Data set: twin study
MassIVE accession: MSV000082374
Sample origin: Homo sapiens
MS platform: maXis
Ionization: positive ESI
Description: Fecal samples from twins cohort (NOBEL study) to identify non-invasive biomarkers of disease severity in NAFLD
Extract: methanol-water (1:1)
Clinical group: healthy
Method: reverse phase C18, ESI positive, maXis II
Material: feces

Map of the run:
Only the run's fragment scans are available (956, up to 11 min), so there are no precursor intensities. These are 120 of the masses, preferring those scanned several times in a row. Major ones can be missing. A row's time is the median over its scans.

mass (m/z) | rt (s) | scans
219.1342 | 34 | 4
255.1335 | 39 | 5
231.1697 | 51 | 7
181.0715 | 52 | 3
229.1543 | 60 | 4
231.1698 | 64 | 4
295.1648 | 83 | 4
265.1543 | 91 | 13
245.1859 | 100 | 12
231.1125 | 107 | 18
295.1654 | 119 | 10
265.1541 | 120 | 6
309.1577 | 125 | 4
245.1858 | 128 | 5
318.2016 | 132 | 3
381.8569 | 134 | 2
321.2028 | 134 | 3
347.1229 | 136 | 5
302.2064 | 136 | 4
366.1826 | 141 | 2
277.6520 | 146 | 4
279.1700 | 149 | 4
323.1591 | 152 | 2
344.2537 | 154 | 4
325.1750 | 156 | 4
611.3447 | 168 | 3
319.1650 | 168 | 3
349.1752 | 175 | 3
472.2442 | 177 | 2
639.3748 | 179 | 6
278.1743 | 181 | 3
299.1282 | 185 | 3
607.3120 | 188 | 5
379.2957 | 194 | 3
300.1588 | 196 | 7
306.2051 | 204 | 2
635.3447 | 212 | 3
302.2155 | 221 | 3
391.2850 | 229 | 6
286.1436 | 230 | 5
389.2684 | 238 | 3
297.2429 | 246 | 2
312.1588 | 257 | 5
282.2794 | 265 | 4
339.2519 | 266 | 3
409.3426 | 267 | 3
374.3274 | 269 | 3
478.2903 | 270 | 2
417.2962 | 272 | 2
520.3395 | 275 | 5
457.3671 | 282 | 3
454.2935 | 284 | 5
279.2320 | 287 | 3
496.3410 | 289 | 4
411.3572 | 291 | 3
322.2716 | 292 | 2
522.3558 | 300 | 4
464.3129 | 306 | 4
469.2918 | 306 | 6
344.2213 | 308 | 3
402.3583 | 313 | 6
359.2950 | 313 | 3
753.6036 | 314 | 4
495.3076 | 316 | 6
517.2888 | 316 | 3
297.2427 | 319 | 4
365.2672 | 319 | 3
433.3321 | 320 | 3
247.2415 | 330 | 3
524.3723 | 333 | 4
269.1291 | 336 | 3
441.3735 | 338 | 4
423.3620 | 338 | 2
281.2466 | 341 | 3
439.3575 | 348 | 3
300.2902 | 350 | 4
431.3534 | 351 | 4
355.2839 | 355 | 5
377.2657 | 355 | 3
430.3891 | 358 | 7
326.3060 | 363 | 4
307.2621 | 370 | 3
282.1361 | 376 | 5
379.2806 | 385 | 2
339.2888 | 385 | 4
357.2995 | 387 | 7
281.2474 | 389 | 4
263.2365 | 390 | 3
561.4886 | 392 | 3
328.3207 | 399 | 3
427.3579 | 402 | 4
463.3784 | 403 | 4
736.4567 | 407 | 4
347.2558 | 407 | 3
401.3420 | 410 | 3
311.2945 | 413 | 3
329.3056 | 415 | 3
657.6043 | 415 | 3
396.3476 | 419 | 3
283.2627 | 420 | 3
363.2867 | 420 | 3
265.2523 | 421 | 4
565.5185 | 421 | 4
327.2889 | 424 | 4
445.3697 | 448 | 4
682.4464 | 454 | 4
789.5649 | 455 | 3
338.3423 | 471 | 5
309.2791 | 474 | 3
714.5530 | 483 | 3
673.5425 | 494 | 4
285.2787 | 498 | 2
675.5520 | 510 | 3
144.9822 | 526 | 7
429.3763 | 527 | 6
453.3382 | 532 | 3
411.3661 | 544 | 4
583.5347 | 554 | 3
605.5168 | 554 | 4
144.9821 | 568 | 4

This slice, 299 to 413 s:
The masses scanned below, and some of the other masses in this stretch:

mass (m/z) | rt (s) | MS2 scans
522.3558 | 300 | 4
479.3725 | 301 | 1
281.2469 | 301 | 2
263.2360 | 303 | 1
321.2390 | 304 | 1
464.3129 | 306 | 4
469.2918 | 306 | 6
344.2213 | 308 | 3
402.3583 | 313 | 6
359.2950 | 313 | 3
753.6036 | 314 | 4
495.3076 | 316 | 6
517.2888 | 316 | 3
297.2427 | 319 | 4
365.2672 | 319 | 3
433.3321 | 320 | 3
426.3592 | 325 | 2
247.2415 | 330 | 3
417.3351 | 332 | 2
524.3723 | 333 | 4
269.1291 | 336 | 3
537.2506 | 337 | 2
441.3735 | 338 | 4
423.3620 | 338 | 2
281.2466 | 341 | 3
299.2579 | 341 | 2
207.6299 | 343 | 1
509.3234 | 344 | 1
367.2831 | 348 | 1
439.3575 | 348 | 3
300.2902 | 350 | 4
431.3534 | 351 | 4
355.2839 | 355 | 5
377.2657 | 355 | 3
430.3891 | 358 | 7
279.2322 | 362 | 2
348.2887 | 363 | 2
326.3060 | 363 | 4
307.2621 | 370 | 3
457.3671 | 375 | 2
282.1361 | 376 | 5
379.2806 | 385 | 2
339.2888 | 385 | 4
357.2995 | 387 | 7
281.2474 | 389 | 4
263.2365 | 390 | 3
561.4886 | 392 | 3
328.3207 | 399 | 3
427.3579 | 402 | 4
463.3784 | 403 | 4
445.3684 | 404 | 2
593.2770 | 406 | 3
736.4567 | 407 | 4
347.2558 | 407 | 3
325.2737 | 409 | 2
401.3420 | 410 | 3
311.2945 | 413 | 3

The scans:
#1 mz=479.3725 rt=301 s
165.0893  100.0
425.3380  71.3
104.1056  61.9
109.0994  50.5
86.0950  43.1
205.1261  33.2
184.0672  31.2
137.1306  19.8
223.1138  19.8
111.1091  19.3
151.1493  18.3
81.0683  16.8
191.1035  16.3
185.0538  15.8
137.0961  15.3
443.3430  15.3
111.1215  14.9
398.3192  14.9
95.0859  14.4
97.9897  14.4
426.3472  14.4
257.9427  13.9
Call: Losses from the precursor: 3 H2O to 425.3380. Small ions: 137.0961 C9H13O+, 104.1056 C5H14NO+, 95.0859 C7H11+. Commonly read as 104.1056 (choline), though other structures fit.

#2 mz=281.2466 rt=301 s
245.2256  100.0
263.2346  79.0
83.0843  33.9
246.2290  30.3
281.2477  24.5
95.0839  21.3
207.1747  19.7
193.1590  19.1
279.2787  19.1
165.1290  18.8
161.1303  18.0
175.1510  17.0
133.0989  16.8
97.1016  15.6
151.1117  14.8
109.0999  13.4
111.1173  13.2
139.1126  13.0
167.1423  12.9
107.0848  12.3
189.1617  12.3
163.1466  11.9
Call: Ion C18H33O2+, likely [M+H]+ of C18H32O2; structure open. Estimated probability 0.81. Likely class: Fatty Acyls.

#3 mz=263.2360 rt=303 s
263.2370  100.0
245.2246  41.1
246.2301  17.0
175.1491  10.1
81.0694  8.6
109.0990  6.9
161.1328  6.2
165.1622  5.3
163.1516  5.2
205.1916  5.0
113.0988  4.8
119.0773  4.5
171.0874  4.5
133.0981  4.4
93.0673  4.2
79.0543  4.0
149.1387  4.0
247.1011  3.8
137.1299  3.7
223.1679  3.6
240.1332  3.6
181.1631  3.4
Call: Comes out with scan 2, and together they fit one molecule, C18H32O2, as [M+H]+ there and [M+H-H2O]+ here. That would make the ion C18H31O+.

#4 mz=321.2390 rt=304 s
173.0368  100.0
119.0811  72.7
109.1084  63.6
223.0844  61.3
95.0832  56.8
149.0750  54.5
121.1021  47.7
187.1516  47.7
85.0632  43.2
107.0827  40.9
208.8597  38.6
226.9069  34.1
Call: Tentative composition C18H34NaO3+. This scan alone may not settle the call.

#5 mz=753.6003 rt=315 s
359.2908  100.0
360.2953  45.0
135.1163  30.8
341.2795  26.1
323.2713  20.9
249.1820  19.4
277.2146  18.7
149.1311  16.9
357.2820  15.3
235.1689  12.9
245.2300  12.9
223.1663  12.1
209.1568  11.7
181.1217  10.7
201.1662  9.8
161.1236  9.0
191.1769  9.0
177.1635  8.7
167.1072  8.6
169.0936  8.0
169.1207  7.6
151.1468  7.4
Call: Composition C48H81O6+; not identified further. This scan alone may not settle the call. Estimated probability 0.96.

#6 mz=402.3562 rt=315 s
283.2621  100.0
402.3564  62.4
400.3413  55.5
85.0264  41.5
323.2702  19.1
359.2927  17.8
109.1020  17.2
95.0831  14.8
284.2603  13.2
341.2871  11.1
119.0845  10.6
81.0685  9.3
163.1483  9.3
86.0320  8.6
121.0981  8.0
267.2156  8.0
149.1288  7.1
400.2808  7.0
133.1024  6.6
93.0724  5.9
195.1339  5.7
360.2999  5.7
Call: Tentative composition C23H48NO4+.

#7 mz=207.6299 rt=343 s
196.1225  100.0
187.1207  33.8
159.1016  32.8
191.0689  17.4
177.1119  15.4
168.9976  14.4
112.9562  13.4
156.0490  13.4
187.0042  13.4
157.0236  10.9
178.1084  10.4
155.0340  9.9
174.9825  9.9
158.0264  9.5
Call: No confident match or formula.

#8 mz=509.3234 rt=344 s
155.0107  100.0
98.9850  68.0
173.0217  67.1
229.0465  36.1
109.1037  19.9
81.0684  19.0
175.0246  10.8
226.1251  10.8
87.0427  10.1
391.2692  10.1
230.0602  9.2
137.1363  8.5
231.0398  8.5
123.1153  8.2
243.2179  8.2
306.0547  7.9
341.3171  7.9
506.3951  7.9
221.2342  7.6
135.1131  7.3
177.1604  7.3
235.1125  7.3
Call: Tentative composition C30H46NaO5+.

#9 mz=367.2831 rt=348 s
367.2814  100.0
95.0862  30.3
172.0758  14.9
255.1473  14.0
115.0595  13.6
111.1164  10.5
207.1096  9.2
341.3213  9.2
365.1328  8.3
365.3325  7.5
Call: Tentative composition C20H40NaO4+. Another ion of the same compound would help confirm this.

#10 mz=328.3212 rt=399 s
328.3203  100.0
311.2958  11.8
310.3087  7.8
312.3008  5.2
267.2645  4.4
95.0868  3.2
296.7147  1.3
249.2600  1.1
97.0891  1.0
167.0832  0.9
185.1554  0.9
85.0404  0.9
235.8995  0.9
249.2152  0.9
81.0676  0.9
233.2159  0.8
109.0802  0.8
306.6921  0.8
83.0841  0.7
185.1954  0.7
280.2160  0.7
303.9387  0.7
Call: Composition C20H42NO2+; not identified further.

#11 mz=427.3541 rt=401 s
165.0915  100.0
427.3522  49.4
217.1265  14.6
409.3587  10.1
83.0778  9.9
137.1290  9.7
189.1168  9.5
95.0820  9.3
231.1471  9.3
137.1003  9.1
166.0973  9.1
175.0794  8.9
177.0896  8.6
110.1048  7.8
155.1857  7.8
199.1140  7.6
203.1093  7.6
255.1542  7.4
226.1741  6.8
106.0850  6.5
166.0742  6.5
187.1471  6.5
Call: Tentative composition C29H47O2+. This scan alone may not settle the call.

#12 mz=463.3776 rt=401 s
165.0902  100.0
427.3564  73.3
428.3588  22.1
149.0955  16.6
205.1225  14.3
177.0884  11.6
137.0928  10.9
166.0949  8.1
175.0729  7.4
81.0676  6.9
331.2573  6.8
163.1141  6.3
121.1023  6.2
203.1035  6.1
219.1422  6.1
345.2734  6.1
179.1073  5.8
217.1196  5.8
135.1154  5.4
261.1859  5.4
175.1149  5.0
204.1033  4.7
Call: Composition C29H51O4+; not identified further. This scan alone may not settle the call. Estimated probability 0.92.
Possible structures for C29H50O4 [M+H]+ (probability): Alpha-Tocospiro A, CC(=O)C1(O)C(C)=C(C)C(=O)C12CCC(C)(CCCC(C)CCCC(C)CCCC(C)C)O2: 12%; Cc1c(C)c2c(c(C)c1O)CCC(C)(CCCC(C)CC(O)CC(C)CCCC(C)(C)O)O2: 3%; CC1=C(C)C(=O)C(CCC(C)(O)CCCC(C)CCCC(C)CCCC(C)CO)=C(C)C1=O: 3%; other: 82%

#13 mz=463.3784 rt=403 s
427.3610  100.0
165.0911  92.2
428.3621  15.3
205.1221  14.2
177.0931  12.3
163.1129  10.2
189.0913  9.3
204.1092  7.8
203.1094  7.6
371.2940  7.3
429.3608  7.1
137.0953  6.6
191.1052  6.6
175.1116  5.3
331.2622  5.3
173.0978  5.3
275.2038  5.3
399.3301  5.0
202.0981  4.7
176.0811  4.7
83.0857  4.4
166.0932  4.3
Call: Composition C29H51O4+; not identified further. This scan alone may not settle the call.

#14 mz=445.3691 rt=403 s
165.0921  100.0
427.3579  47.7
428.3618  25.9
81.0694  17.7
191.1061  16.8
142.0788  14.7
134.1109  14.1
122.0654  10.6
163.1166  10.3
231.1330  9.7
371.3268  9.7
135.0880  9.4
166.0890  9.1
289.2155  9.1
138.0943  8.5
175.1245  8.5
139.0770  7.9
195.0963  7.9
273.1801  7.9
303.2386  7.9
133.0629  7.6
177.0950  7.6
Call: Tentative composition C29H49O3+. This scan alone may not settle the call.

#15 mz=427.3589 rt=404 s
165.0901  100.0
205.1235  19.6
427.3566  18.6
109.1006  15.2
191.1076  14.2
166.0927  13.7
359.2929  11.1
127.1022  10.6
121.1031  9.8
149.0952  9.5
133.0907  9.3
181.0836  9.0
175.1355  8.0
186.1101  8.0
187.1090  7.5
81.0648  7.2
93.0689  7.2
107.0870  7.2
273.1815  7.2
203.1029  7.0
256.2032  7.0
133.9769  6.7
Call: Composition C29H47O2+; not identified further. This scan alone may not settle the call. Estimated probability 0.93.

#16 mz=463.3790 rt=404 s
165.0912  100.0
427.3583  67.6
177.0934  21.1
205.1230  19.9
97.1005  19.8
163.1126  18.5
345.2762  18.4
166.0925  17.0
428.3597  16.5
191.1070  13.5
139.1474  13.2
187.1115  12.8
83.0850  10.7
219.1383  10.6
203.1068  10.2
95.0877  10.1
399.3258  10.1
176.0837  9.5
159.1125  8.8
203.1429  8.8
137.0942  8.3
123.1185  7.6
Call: Tentative composition C29H51O4+. Estimated probability 0.80.
Possible structures for C29H50O4 [M+H]+ (probability): Cc1c(C)c2c(c(C)c1O)CCC(C)(CCCC(C)CC(O)CC(C)CCCC(C)(C)O)O2: 12%; other: 88%

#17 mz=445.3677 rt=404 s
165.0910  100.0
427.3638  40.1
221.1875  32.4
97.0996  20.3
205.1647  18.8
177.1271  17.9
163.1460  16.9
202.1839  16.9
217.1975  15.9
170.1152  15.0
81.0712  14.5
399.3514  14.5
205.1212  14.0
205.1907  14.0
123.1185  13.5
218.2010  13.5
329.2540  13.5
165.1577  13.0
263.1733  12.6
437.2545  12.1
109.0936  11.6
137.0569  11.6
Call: Tentative composition C29H49O3+. Much of the strong signal is not assigned to this ion.

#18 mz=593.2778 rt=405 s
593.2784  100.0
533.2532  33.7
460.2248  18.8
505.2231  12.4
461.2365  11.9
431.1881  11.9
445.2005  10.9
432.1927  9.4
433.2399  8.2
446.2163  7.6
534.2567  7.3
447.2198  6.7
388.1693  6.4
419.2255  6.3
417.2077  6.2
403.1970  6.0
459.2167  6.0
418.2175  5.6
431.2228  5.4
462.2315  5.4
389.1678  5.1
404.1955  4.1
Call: Losses from the precursor: C2H4O2 to 533.2532, C5H8O4 to 461.2365, C6H10O4 to 447.2198, C6H10O5 to 431.2228.

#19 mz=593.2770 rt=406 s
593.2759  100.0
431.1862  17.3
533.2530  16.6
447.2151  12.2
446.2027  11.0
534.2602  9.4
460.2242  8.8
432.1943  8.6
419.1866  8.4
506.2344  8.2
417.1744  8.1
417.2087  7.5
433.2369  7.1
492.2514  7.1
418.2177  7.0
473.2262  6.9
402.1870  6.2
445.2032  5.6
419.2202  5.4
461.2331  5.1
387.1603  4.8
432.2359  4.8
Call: Tentative composition C35H37N4O5+. This scan alone may not settle the call. Estimated probability 0.75.

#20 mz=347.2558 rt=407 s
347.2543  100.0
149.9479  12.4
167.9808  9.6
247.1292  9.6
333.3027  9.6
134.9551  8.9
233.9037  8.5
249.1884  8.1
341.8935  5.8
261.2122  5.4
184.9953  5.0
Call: Tentative composition C22H35O3+. This scan alone may not settle the call.

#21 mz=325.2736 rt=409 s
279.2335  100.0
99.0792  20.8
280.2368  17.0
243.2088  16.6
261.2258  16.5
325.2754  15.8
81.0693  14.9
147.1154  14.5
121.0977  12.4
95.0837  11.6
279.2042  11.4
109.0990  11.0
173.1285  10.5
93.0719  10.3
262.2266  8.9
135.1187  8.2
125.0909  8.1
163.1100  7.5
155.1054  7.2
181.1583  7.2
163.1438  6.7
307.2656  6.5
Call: Tentative composition C20H37O3+. This scan alone may not settle the call.

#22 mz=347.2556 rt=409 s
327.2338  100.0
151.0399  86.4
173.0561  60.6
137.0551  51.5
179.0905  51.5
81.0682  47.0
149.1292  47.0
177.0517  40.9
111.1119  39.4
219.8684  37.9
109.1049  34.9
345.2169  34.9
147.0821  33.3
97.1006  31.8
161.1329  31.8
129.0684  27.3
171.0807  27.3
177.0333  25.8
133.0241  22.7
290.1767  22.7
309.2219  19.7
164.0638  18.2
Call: Small ions: 129.0684 C10H9+, 97.1006 C7H13+.

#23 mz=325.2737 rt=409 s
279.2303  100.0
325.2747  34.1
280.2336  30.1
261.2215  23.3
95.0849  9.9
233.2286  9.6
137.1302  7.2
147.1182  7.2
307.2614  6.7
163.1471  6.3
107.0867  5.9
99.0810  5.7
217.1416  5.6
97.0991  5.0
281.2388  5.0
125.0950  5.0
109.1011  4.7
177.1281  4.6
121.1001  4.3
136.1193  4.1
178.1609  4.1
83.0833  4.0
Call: Tentatively the lipid FA 18:2;O ethyl ester (C20H36O3, [M+H]+). Estimated probability 0.53.

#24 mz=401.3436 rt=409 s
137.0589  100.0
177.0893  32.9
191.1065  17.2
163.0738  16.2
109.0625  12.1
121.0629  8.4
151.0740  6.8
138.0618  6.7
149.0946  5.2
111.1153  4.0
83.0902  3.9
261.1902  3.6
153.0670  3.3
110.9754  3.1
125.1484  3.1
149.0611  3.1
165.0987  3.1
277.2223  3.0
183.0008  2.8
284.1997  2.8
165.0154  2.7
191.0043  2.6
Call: Ion C27H45O2+, likely [M+H]+ of C27H44O2; structure open. This scan alone may not settle the call. Estimated probability 0.71.
Possible structures for C27H44O2 [M+H]+ (probability): 2,8-dimethyl-2-(4,8,12-trimethyltridecyl)chromen-6-ol, Cc1cc(O)cc2c1OC(C)(CCCC(C)CCCC(C)CCCC(C)C)C=C2: 17%; CC(=CCCC(C)CCCC1(C)CCc2cc(O)cc(C)c2O1)CCCC(C)C: 8%; CC(=CCCC1(C)CCc2cc(O)cc(C)c2O1)CCCC(C)CCCC(C)C: 7%; CC(C)=CCCC(C)CCCC(C)CCCC1(C)CCc2cc(O)cc(C)c2O1: 4%; other: 64%

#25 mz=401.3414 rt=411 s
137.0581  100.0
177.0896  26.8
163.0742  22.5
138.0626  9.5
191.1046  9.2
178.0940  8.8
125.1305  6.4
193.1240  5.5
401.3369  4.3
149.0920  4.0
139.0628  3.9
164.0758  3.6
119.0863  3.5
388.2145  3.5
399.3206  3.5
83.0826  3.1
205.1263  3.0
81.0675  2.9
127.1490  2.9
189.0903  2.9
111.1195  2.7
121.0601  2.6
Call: Composition C27H45O2+; not identified further. This scan alone may not settle the call. Much of the strong signal is not assigned to this ion.

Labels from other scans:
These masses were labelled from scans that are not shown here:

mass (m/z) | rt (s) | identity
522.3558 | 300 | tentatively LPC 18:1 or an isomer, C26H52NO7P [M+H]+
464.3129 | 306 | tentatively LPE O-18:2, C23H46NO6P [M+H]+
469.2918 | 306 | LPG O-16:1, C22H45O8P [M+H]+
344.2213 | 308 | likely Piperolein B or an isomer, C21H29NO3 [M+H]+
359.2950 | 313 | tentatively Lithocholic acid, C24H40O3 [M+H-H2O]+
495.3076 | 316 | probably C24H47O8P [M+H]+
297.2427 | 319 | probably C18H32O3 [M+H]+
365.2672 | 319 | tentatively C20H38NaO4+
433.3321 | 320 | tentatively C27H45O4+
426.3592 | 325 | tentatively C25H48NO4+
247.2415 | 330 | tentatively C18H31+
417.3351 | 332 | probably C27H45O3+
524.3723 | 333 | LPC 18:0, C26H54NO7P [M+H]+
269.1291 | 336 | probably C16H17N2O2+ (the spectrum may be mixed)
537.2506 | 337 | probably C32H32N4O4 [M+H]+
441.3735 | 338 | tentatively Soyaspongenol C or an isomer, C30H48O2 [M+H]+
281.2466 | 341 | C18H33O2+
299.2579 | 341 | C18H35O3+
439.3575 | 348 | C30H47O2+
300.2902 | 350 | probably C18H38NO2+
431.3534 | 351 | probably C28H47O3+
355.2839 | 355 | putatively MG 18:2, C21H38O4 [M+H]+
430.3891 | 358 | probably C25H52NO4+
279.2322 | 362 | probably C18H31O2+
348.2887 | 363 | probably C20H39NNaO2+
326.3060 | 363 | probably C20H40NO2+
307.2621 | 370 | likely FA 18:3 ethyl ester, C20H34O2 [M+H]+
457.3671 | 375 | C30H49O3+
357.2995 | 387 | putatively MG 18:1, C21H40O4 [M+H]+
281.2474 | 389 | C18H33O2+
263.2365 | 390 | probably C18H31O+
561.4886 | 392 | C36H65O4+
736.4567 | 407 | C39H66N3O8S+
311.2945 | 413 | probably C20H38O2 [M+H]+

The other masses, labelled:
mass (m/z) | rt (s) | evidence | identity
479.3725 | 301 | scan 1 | no label
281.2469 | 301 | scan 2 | probably C18H32O2 [M+H]+
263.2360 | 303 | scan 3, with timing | probably [M+H-H2O]+ of the molecule that gives 281.2469 (C18H32O2)
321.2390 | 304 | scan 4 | tentatively C18H34NaO3+
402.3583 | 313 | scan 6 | tentatively C23H48NO4+
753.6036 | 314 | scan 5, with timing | probably [2M+H]+ of the molecule that gives 359.2950 (tentatively Lithocholic acid)
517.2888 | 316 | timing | probably [M+Na]+ of the molecule that gives 495.3076 (C24H47O8P)
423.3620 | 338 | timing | probably [M+H-H2O]+ of the molecule that gives 441.3735 (tentatively Soyaspongenol C or an isomer)
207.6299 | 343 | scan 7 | no label
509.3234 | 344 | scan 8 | tentatively C30H46NaO5+
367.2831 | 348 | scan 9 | tentatively C20H40NaO4+
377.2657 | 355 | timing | probably [M+Na]+ of the molecule that gives 355.2839 (putatively MG 18:2)
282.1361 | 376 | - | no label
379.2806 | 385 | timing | probably [M+Na]+ of the molecule that gives 357.2995 (putatively MG 18:1)
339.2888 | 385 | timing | probably [M+H-H2O]+ of the molecule that gives 357.2995 (putatively MG 18:1)
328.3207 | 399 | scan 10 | probably C20H42NO2+
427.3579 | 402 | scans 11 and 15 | tentatively C29H47O2+
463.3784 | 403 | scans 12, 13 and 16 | probably C29H51O4+
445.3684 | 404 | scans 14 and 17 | tentatively C29H49O3+
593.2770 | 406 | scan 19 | tentatively C35H37N4O5+
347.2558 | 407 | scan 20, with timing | tentatively C22H35O3+, though it may just be [M+Na]+ of the molecule that gives 325.2737 (tentatively FA 18:2;O ethyl ester)
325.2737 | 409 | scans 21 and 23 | tentatively FA 18:2;O ethyl ester, C20H36O3 [M+H]+
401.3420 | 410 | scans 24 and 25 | probably C27H44O2 [M+H]+

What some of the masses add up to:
- At 301 s, 2 masses probably come from one molecule, C18H32O2: 281.2469 [M+H]+ and 263.2360 [M+H-H2O]+.
- At 313 s, 2 masses probably come from one molecule, tentatively Lithocholic acid (C24H40O3): 359.2950 [M+H-H2O]+ and 753.6036 [2M+H]+.
- At 316 s, 2 masses probably come from one molecule, C24H47O8P: 495.3076 [M+H]+ and 517.2888 [M+Na]+.
- At 338 s, 2 masses probably come from one molecule, tentatively Soyaspongenol C or an isomer (C30H48O2): 441.3735 [M+H]+ and 423.3620 [M+H-H2O]+.
- At 355 s, 2 masses probably come from one molecule, putatively MG 18:2 (C21H38O4): 355.2839 [M+H]+ and 377.2657 [M+Na]+.
- At 387 s, 3 masses probably come from one molecule, putatively MG 18:1 (C21H40O4): 357.2995 [M+H]+, 379.2806 [M+Na]+ and 339.2888 [M+H-H2O]+.